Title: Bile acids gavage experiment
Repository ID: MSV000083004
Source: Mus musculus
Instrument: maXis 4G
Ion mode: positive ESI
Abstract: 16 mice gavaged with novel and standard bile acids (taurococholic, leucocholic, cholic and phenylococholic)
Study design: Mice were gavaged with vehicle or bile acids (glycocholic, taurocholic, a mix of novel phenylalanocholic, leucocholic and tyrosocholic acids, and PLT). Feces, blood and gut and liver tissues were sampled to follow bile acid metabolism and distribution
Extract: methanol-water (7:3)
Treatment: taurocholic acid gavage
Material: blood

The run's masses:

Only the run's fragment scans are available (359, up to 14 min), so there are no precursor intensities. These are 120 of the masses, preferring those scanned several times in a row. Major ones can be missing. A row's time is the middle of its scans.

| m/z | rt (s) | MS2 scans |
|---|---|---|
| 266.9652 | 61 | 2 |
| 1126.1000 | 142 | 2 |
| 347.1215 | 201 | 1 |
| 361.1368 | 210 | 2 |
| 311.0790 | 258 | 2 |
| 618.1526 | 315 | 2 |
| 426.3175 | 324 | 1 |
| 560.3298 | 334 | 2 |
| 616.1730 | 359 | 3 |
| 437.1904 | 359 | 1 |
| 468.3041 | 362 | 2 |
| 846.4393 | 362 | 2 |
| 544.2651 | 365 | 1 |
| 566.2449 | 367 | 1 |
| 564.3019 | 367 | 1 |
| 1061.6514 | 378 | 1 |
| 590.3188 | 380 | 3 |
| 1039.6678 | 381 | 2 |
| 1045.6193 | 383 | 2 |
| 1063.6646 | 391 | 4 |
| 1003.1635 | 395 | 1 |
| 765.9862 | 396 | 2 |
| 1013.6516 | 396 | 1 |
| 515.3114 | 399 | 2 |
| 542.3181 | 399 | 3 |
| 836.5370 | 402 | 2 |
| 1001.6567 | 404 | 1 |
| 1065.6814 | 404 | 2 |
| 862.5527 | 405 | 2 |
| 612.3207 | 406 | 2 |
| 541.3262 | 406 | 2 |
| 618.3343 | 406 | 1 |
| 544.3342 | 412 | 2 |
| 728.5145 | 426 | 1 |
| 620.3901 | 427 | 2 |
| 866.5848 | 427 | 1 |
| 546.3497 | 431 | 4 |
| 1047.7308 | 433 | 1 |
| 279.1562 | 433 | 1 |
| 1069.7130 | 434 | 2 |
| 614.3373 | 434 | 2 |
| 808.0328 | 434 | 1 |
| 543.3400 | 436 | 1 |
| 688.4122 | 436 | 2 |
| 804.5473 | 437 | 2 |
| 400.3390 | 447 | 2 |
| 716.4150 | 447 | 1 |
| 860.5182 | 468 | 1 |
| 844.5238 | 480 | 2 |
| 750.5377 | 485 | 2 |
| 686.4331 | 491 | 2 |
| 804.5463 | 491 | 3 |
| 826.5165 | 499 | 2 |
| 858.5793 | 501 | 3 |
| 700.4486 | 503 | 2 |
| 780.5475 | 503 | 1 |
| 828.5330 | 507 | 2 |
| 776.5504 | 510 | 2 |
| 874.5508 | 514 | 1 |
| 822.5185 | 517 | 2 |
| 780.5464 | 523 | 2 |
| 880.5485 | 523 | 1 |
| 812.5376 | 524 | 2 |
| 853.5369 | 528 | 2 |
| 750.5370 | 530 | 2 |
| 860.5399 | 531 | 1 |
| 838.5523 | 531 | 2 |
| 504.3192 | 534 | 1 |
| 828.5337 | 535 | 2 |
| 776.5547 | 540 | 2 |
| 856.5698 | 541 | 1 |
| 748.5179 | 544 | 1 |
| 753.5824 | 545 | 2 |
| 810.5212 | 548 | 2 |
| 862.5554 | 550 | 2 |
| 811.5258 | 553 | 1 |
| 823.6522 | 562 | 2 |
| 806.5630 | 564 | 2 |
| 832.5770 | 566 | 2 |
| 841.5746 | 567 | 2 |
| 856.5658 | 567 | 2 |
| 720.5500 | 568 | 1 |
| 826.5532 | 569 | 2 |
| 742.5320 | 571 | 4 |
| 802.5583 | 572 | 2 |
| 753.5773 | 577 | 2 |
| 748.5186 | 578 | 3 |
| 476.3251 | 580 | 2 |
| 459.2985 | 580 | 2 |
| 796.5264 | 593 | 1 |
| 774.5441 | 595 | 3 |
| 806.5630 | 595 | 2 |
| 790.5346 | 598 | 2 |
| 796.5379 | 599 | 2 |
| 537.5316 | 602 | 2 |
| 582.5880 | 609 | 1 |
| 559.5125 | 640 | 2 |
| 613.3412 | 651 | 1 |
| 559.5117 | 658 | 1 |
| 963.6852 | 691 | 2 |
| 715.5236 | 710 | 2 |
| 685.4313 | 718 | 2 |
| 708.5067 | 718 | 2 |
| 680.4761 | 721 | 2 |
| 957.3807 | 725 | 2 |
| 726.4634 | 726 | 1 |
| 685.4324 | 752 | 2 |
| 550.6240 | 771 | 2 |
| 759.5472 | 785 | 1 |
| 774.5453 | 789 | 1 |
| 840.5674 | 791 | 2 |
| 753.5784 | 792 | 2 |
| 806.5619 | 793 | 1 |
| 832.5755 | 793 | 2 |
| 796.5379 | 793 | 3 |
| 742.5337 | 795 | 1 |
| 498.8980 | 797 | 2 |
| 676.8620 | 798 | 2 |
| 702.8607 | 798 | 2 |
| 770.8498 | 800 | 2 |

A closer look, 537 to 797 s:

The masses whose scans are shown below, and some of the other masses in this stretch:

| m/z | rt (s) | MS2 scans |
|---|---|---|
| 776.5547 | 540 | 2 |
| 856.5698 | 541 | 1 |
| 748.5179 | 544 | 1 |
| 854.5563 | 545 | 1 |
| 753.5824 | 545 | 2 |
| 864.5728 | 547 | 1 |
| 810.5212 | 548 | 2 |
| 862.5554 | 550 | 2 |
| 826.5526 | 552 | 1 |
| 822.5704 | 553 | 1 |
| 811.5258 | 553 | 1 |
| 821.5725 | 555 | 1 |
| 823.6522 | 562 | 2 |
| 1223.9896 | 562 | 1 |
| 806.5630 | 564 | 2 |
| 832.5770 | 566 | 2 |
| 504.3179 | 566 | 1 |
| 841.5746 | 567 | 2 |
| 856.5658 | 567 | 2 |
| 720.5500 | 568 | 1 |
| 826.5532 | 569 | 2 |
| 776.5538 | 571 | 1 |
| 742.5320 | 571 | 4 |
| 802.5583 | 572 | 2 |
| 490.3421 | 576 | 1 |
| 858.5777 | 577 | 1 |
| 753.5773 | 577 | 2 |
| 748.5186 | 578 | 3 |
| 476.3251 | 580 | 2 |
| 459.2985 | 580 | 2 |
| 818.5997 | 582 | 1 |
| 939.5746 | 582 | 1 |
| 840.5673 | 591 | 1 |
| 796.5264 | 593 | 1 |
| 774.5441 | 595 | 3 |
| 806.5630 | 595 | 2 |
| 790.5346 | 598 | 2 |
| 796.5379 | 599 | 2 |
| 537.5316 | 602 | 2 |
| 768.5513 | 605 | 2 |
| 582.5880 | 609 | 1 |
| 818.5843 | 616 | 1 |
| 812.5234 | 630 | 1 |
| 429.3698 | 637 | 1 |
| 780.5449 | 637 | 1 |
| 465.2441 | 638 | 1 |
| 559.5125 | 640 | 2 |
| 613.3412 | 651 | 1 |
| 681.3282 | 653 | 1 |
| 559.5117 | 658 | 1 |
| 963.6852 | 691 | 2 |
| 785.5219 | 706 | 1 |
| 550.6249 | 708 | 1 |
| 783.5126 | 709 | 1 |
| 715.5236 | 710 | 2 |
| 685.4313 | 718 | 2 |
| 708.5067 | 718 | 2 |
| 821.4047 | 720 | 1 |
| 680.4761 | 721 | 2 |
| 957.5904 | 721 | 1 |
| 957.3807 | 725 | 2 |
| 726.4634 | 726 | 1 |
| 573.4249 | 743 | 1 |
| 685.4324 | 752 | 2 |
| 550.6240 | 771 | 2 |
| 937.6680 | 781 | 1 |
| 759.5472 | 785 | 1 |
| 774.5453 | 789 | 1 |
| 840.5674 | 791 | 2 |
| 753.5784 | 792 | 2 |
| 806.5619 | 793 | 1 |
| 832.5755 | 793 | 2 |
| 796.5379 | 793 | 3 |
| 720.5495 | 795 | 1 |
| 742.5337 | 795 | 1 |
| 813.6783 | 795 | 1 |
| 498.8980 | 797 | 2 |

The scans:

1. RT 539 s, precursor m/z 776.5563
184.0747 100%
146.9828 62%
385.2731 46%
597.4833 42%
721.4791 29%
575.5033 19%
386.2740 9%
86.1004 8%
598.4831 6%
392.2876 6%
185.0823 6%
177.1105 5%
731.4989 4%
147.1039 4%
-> Ion formula C45H79NO7P+; adduct and structure open. Class: Glycerophospholipids.
Peak formulas, by exact mass: 185.0823: C9H13O4+; 575.5033: C37H67O4+; 731.4989: C43H72O7P+ (loss of C2H7N)

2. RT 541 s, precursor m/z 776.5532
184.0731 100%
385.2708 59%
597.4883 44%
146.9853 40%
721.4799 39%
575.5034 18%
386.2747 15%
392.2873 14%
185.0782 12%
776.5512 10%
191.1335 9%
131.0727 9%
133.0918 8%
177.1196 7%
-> Ion formula C45H79NO7P+; adduct and structure open. Class: Glycerophospholipids.
Peak formulas, by exact mass: 146.9853: C4H4O4P+; 385.2708: C18H42O6P+; 575.5034: C37H67O4+; 776.5512: precursor

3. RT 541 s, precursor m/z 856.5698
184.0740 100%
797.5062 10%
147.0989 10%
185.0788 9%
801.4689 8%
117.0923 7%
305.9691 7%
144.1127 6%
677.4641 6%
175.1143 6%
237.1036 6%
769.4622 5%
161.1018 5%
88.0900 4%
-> Ion formula probably C46H83NO11P+. This scan alone may not settle the call.
Peak formulas, by exact mass: 117.0923: C6H13O2+; 769.4622: C41H70O11P+ (loss of C5H13N)

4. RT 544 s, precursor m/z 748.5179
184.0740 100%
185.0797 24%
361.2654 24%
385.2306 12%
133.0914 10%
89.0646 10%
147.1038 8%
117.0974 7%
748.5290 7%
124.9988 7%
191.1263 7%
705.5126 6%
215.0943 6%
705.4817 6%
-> Ion formula probably C43H75NO7P+. This scan alone may not settle the call.
Peak formulas, by exact mass: 124.9988: C2H6O4P+; 705.4817: C41H70O7P+ (loss of C2H5N); 748.5290: precursor

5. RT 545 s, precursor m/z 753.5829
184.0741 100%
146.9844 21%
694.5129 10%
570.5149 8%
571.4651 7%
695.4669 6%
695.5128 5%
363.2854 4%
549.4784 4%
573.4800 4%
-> Ion formula probably C41H83N2NaO6P+.
Peak formulas, by exact mass: 146.9844: C4H4O4P+; 694.5129: C38H74NNaO6P+ (loss of C3H9N); 695.5128: C37H73N2NaO6P+ (loss of C4H10)

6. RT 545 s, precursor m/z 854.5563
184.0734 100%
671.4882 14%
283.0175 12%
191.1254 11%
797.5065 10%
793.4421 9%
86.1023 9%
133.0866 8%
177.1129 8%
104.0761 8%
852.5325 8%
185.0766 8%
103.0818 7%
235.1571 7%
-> Ion formula probably C48H82NNaO8P+. This scan alone may not settle the call.
Peak formulas, by exact mass: 797.5065: C45H75NaO8P+ (loss of C3H7N)

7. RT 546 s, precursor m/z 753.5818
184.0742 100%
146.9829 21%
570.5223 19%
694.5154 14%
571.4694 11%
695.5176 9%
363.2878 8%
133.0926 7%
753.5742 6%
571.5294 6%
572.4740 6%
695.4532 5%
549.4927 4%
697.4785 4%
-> Ion formula probably C41H83N2NaO6P+.
Peak formulas, by exact mass: 146.9829: C2H5NaO4P+; 694.5154: C38H74NNaO6P+ (loss of C3H9N)

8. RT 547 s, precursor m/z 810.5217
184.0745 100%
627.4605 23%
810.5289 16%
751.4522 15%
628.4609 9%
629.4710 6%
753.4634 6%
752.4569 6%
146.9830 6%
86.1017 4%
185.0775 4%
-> Likely formula C44H76NO10P ([M+H]+, ion C44H77NO10P+). Class: Glycerophospholipids. This scan alone may not settle the call.
Ranked candidates: PC(DiMe(9,3)/DiMe(9,3)), CCCc1oc(CCCCCCCCC(=O)OCC(COP(=O)(O)OCC[N+](C)(C)C)OC(=O)CCCCCCCCc2oc(CCC)c(C)c2C)c(C)c1C as [M]+ 16%; CCCCCCCCCCCCCCCC(=O)OCC(COP(=O)(O)OCC[N+](C)(C)C)OC(=O)CCCC=CCC1C=CC(=O)C1=CC1OC1CCCCC as [M+H]+ 9%; CCCCCC(=O)C=CC=CCCCCCCCC(=O)OC(COC(=O)CCCCCCCCc1oc(CCC)c(C)c1C)COP(=O)(O)OCC[N+](C)(C)C as [M+H]+ 6%; CCCCCC=CCC1C=CC(=O)C1=CC1OC1CCCC(=O)OC(COC(=O)CCCCCCCCCCCCCCC)COP(=O)(O)OCC[N+](C)(C)C as [M]+ 6%; CCCCCC(=O)C=CC=CCCCCCCCC(=O)OCC(COP(=O)(O)OCC[N+](C)(C)C)OC(=O)CCCCCCCCc1oc(CCC)c(C)c1C as [M+H]+ 6%; other 57%
Peak formulas, by exact mass: 629.4710: C39H66O4P+; 751.4522: C41H68O10P+ (loss of C3H9N); 810.5289: precursor

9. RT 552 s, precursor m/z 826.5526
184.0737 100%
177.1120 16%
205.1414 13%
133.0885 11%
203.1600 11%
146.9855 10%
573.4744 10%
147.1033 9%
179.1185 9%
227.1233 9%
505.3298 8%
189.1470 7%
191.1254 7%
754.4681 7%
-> Ion formula probably C45H81NO10P+. Class: Glycerophospholipids.
Peak formulas, by exact mass: 146.9855: C4H4O4P+; 505.3298: C26H50O7P+; 573.4744: C33H65O7+; 754.4681: C40H69NO10P+ (loss of C5H12)

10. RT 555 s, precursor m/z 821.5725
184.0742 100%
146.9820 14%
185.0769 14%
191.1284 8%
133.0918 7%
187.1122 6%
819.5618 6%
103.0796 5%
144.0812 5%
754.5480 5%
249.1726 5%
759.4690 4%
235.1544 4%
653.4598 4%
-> Ion formula probably C46H82N2O8P+. Class: Glycerophospholipids.
Peak formulas, by exact mass: 144.0812: C10H10N+; 187.1122: C13H15O+; 191.1284: C9H19O4+; 235.1544: C11H23O5+

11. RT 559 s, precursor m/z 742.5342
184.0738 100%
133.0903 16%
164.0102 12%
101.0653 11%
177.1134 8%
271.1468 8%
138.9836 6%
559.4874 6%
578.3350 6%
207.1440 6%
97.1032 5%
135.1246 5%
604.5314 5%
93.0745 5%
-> Likely formula C41H76NO8P ([M+H]+, ion C41H77NO8P+).
Peak formulas, by exact mass: 164.0102: C4H7NO4P+; 604.5314: C38H70NO4+

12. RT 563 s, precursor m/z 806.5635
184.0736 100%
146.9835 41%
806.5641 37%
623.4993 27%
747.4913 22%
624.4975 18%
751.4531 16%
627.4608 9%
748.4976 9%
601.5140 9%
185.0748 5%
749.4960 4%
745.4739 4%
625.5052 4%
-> Likely formula C46H80NO8P ([M+H]+, ion C46H81NO8P+). Class: Glycerophospholipids.
Peak formulas, by exact mass: 146.9835: C4H4O4P+; 747.4913: C43H72O8P+ (loss of C3H9N); 806.5641: precursor

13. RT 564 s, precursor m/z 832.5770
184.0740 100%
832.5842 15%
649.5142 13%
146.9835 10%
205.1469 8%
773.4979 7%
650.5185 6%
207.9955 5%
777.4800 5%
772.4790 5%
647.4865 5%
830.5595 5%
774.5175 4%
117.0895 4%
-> Likely formula C48H82NO8P ([M+H]+, ion C48H83NO8P+). Class: Glycerophospholipids.
Peak formulas, by exact mass: 146.9835: C4H4O4P+; 832.5842: precursor

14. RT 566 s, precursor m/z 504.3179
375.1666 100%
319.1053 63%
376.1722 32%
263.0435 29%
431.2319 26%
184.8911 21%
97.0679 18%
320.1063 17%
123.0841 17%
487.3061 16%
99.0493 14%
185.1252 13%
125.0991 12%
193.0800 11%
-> Ion formula probably C31H42N3O3+.

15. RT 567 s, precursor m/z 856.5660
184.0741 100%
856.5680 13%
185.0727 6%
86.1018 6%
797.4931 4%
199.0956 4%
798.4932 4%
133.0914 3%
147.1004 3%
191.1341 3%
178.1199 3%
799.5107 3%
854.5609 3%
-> Ion formula probably C46H83NO11P+.
Peak formulas, by exact mass: 797.4931: C43H74O11P+ (loss of C3H9N)

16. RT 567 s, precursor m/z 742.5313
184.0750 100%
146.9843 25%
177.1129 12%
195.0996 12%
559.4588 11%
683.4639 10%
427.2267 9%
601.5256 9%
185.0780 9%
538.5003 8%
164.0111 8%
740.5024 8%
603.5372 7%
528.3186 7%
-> Ion formula C39H78NNaO8P+; adduct and structure open. Class: Glycerophospholipids. This ion alone may not settle the call.
Peak formulas, by exact mass: 146.9843: C4H4O4P+; 195.0996: C9H16NaO3+; 683.4639: C36H69NaO8P+ (loss of C3H9N)

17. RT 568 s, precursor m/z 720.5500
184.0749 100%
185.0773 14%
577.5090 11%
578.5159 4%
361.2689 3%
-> Lipid: PC 31:0 (C39H78NO8P, [M+H]+). Only the total of carbons and double bonds is known.

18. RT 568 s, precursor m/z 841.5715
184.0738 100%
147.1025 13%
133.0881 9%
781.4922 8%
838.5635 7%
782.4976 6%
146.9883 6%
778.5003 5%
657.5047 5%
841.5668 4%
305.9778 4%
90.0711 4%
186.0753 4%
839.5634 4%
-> Ion formula probably C46H83NO10P+. What was isolated is the M+1 isotope of that ion.

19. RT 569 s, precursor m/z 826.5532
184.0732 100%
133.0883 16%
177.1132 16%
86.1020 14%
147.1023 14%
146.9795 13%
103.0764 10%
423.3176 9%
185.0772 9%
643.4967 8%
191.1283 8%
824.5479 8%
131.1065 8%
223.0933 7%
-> Ion formula probably C45H81NO10P+. Class: Glycerophospholipids.
Peak formulas, by exact mass: 103.0764: C5H11O2+; 131.1065: C7H15O2+; 146.9795: C3HNO6+•; 147.1023: C7H15O3+; 191.1283: C9H19O4+

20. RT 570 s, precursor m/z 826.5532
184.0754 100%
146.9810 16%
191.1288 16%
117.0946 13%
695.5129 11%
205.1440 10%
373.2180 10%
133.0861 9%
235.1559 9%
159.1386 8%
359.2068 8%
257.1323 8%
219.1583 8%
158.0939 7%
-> Ion formula probably C45H81NO10P+. Class: Glycerophospholipids.
Peak formulas, by exact mass: 146.9810: C3HNO6+•; 159.1386: C9H19O2+; 191.1288: C9H19O4+; 205.1440: C10H21O4+; 219.1583: C11H23O4+; 235.1559: C11H23O5+; 359.2068: C18H31O7+; 373.2180: C26H29O2+

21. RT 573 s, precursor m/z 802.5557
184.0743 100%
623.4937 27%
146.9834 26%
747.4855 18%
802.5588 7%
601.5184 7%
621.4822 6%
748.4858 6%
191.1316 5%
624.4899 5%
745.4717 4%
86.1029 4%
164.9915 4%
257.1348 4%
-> Ion formula probably C43H81NO10P+. Class: Glycerophospholipids.
Peak formulas, by exact mass: 146.9834: C4H4O4P+; 257.1348: C20H17+; 601.5184: C39H69O4+; 802.5588: precursor

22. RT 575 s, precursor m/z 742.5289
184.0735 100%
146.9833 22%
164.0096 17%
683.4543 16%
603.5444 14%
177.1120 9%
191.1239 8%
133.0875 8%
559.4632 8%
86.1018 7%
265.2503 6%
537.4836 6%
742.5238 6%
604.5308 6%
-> Appears at about the same time as scan 17, and together they fit one molecule, C39H78NO8P, as [M+H]+ there and [M+Na]+ here. Going by this scan only: Ion formula probably C41H77NO8P+.
Peak formulas, by exact mass: 146.9833: C4H4O4P+; 604.5308: C38H70NO4+

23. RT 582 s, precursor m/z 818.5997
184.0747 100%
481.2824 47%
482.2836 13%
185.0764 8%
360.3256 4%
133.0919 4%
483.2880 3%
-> Lipid: PC O-40:7 (C48H84NO7P, [M+H]+). Sum composition; the individual chains are not resolved.
Peak formulas, by exact mass: 360.3256: C24H42NO+

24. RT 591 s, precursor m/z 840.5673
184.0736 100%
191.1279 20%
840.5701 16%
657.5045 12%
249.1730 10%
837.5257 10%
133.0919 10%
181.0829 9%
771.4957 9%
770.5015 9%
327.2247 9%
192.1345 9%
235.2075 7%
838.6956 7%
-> Ion formula probably C46H83NO10P+. Class: Glycerophospholipids.
Peak formulas, by exact mass: 191.1279: C9H19O4+; 235.2075: C16H27O+; 770.5015: C41H73NO10P+ (loss of C5H10); 840.5701: precursor

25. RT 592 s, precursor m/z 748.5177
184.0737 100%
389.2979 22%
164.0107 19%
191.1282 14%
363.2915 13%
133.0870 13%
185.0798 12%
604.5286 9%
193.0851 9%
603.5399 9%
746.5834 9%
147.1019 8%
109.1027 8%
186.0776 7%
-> Ion formula probably C43H75NO7P+. This scan alone may not settle the call.
Peak formulas, by exact mass: 147.1019: C7H15O3+; 164.0107: C4H7NO4P+; 191.1282: C9H19O4+; 193.0851: C11H13O3+; 363.2915: C23H39O3+; 604.5286: C38H70NO4+

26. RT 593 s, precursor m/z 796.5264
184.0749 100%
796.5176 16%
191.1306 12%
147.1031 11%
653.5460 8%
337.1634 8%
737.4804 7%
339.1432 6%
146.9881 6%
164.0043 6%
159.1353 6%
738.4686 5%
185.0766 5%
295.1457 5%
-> Ion formula probably C45H76NNaO7P+. This ion alone may not settle the call.
Peak formulas, by exact mass: 191.1306: C12H17NO+•; 796.5176: precursor

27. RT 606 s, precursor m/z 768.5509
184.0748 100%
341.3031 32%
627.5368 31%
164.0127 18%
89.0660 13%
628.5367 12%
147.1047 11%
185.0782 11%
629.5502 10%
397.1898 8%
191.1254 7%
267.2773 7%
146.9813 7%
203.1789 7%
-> Ion formula C43H79NO8P+; adduct and structure open. Class: Glycerophospholipids.
Peak formulas, by exact mass: 147.1047: C10H13N+•; 203.1789: C15H23+; 341.3031: C21H41O3+; 627.5368: C41H71O4+; 629.5502: C41H73O4+

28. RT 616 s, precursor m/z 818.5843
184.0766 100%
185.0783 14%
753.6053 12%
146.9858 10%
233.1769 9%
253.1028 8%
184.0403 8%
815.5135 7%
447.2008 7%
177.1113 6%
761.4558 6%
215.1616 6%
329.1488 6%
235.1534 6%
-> A weak lead: PC 36:2;O2, C44H84NO10P, [M+H]+.
Peak formulas, by exact mass: 184.0403: C11H6NO2+; 233.1769: C12H25O4+; 235.1534: C11H23O5+; 253.1028: C20H13+

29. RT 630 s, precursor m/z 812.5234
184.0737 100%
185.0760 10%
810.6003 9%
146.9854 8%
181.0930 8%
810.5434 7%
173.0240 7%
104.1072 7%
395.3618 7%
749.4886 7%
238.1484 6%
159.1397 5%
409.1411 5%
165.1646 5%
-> No formula scored well. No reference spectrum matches.

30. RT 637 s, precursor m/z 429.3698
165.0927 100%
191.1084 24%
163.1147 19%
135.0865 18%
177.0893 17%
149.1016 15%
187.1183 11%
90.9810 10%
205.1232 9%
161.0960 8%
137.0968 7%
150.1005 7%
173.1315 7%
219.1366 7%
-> Ion formula C29H49O2+; adduct and structure open. Some main peaks are unassigned, so the spectrum may be mixed.

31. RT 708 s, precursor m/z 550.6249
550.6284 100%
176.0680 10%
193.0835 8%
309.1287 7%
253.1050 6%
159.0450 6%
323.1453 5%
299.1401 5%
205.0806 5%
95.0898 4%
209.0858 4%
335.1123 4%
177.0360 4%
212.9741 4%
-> Ion formula probably C38H80N+.

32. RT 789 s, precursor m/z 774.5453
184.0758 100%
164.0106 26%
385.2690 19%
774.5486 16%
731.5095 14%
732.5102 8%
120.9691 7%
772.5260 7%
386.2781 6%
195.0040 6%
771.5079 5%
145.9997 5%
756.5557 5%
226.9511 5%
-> Ion formula probably C45H77NO7P+.
Peak formulas, by exact mass: 120.9691: C2H2O4P+; 145.9997: C4H5NO3P+; 164.0106: C4H7NO4P+; 774.5486: precursor

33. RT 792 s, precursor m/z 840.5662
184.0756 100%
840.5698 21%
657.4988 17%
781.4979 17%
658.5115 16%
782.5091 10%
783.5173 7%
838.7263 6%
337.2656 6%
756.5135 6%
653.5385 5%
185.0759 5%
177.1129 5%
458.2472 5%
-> Ion formula probably C46H83NO10P+.
Peak formulas, by exact mass: 756.5135: C41H75NO9P+ (loss of C5H8O); 781.4979: C43H74O10P+ (loss of C3H9N); 783.5173: C43H76O10P+ (loss of C3H7N); 840.5698: precursor

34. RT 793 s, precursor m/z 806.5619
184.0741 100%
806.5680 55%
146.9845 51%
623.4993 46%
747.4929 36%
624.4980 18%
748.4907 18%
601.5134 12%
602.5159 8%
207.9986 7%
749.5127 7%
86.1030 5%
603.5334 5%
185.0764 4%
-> Likely formula C46H80NO8P ([M+H]+, ion C46H81NO8P+).
Peak formulas, by exact mass: 146.9845: C4H4O4P+; 602.5159: C38H68NO4+; 603.5334: C39H71O4+; 747.4929: C43H72O8P+ (loss of C3H9N); 748.4907: C42H71NO8P+ (loss of C4H10); 749.5127: C43H74O8P+ (loss of C3H7N); 806.5680: precursor

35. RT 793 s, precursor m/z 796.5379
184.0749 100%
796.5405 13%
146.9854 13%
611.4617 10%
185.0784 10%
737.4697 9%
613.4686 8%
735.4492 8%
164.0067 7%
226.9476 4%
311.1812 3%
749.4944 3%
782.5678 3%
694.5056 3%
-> A weak lead: PC 36:5;O, C44H78NO9P, [M+H]+. This scan alone may not settle the call.
Peak formulas, by exact mass: 146.9854: C4H4O4P+; 611.4617: C32H68O8P+; 796.5405: precursor

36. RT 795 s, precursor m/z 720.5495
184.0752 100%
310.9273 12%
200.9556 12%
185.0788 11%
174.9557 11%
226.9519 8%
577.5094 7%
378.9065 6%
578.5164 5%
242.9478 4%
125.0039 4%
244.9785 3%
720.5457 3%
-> phosphatidylcholine; PC 31:0; C39H78NO8P; [M+H]+. Only the total of carbons and double bonds is known.
Peak formulas, by exact mass: 578.5164: C36H68NO4+

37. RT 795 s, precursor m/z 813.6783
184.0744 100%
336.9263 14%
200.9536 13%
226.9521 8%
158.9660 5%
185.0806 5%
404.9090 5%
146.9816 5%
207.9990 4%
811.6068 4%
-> Probably SM 42:2;O2, C47H93N2O6P, as [M+H]+.

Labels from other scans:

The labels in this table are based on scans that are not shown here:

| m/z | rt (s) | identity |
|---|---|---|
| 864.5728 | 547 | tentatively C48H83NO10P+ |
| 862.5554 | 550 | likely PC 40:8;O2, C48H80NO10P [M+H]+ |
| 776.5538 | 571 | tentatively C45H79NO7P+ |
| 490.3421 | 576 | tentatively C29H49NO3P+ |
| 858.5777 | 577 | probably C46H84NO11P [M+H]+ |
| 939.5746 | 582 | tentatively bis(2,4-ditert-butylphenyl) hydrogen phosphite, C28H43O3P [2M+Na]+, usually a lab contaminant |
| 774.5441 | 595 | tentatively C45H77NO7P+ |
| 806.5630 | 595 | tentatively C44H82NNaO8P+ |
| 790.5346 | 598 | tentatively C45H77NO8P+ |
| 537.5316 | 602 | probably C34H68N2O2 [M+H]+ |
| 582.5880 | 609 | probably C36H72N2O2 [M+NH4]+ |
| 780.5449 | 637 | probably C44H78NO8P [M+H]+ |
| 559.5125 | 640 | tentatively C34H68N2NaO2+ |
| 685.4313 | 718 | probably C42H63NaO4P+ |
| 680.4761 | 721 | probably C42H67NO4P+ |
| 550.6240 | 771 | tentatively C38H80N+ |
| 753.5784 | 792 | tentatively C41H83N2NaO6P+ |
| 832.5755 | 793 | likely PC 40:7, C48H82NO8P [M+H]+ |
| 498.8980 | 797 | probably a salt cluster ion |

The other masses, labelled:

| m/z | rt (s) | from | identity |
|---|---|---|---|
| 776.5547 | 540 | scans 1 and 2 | C45H79NO7P+ |
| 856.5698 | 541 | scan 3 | tentatively C46H83NO11P+ |
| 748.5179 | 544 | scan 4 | tentatively C43H75NO7P+ |
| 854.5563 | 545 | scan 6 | tentatively C48H82NNaO8P+ |
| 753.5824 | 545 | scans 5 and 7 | tentatively C41H83N2NaO6P+ |
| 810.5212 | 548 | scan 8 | probably C44H76NO10P [M+H]+ |
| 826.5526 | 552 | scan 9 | tentatively C45H81NO10P+ |
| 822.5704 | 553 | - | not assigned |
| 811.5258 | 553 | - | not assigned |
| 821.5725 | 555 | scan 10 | tentatively C46H82N2O8P+ |
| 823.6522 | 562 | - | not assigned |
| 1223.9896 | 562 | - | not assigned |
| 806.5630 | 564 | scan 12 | probably C46H80NO8P [M+H]+ |
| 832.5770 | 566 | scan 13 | probably C48H82NO8P [M+H]+ |
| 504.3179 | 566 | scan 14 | tentatively C31H42N3O3+ |
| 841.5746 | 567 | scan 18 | perhaps an isotope peak of C46H83NO10P+ |
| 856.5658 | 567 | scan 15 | tentatively C46H83NO11P+ |
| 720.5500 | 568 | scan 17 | PC 31:0, C39H78NO8P [M+H]+ |
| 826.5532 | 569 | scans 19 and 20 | tentatively C45H81NO10P+ |
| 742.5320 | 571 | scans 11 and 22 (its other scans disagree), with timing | probably C41H76NO8P [M+H]+, though it may just be [M+Na]+ of the molecule that gives 720.5500 (PC 31:0) |
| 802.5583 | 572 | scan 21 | tentatively C43H81NO10P+ |
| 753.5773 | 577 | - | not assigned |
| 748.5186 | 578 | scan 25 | tentatively C43H75NO7P+ |
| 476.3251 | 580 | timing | probably [M+NH4]+ of the molecule that gives 939.5746 (C28H43O3P), usually a lab contaminant |
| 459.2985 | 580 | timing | probably [M+H]+ of the molecule that gives 939.5746 (C28H43O3P), usually a lab contaminant |
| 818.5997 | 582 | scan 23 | PC O-40:7, C48H84NO7P [M+H]+ |
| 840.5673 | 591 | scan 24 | tentatively C46H83NO10P+ |
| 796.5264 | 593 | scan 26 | tentatively C45H76NNaO7P+ |
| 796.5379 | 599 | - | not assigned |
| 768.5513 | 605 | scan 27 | C43H79NO8P+ |
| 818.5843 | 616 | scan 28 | tentatively PC 36:2;O2, C44H84NO10P [M+H]+ |
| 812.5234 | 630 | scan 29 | not assigned |
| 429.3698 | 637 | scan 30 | probably C29H49O2+ (the spectrum may be mixed) |
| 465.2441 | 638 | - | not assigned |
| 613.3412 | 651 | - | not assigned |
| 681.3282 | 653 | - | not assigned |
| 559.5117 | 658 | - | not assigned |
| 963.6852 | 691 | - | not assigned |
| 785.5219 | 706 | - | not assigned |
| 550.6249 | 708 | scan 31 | tentatively C38H80N+ |
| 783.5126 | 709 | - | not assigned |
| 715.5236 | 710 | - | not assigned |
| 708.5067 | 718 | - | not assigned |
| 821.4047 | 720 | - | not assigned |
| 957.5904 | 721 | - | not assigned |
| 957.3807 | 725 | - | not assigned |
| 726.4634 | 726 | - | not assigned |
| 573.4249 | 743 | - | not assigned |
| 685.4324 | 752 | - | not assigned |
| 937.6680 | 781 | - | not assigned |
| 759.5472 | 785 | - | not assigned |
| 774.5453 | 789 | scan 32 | tentatively C45H77NO7P+ |
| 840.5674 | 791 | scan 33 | tentatively C46H83NO10P+ |
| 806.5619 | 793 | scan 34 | probably C46H80NO8P [M+H]+ |
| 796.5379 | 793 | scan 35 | tentatively PC 36:5;O, C44H78NO9P [M+H]+ |
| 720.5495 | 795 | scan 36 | PC 31:0, C39H78NO8P [M+H]+ |
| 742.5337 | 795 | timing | probably [M+Na]+ of the molecule that gives 720.5495 (PC 31:0) |
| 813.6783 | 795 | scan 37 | likely SM 42:2;O2, C47H93N2O6P [M+H]+ |

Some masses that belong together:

- At 582 s, 3 masses probably come from one molecule, tentatively bis(2,4-ditert-butylphenyl) hydrogen phosphite (C28H43O3P), usually a lab contaminant: 939.5746 [2M+Na]+, 459.2985 [M+H]+ and 476.3251 [M+NH4]+.
- At 795 s, 2 masses probably come from one molecule, PC 31:0 (C39H78NO8P): 720.5495 [M+H]+ and 742.5337 [M+Na]+.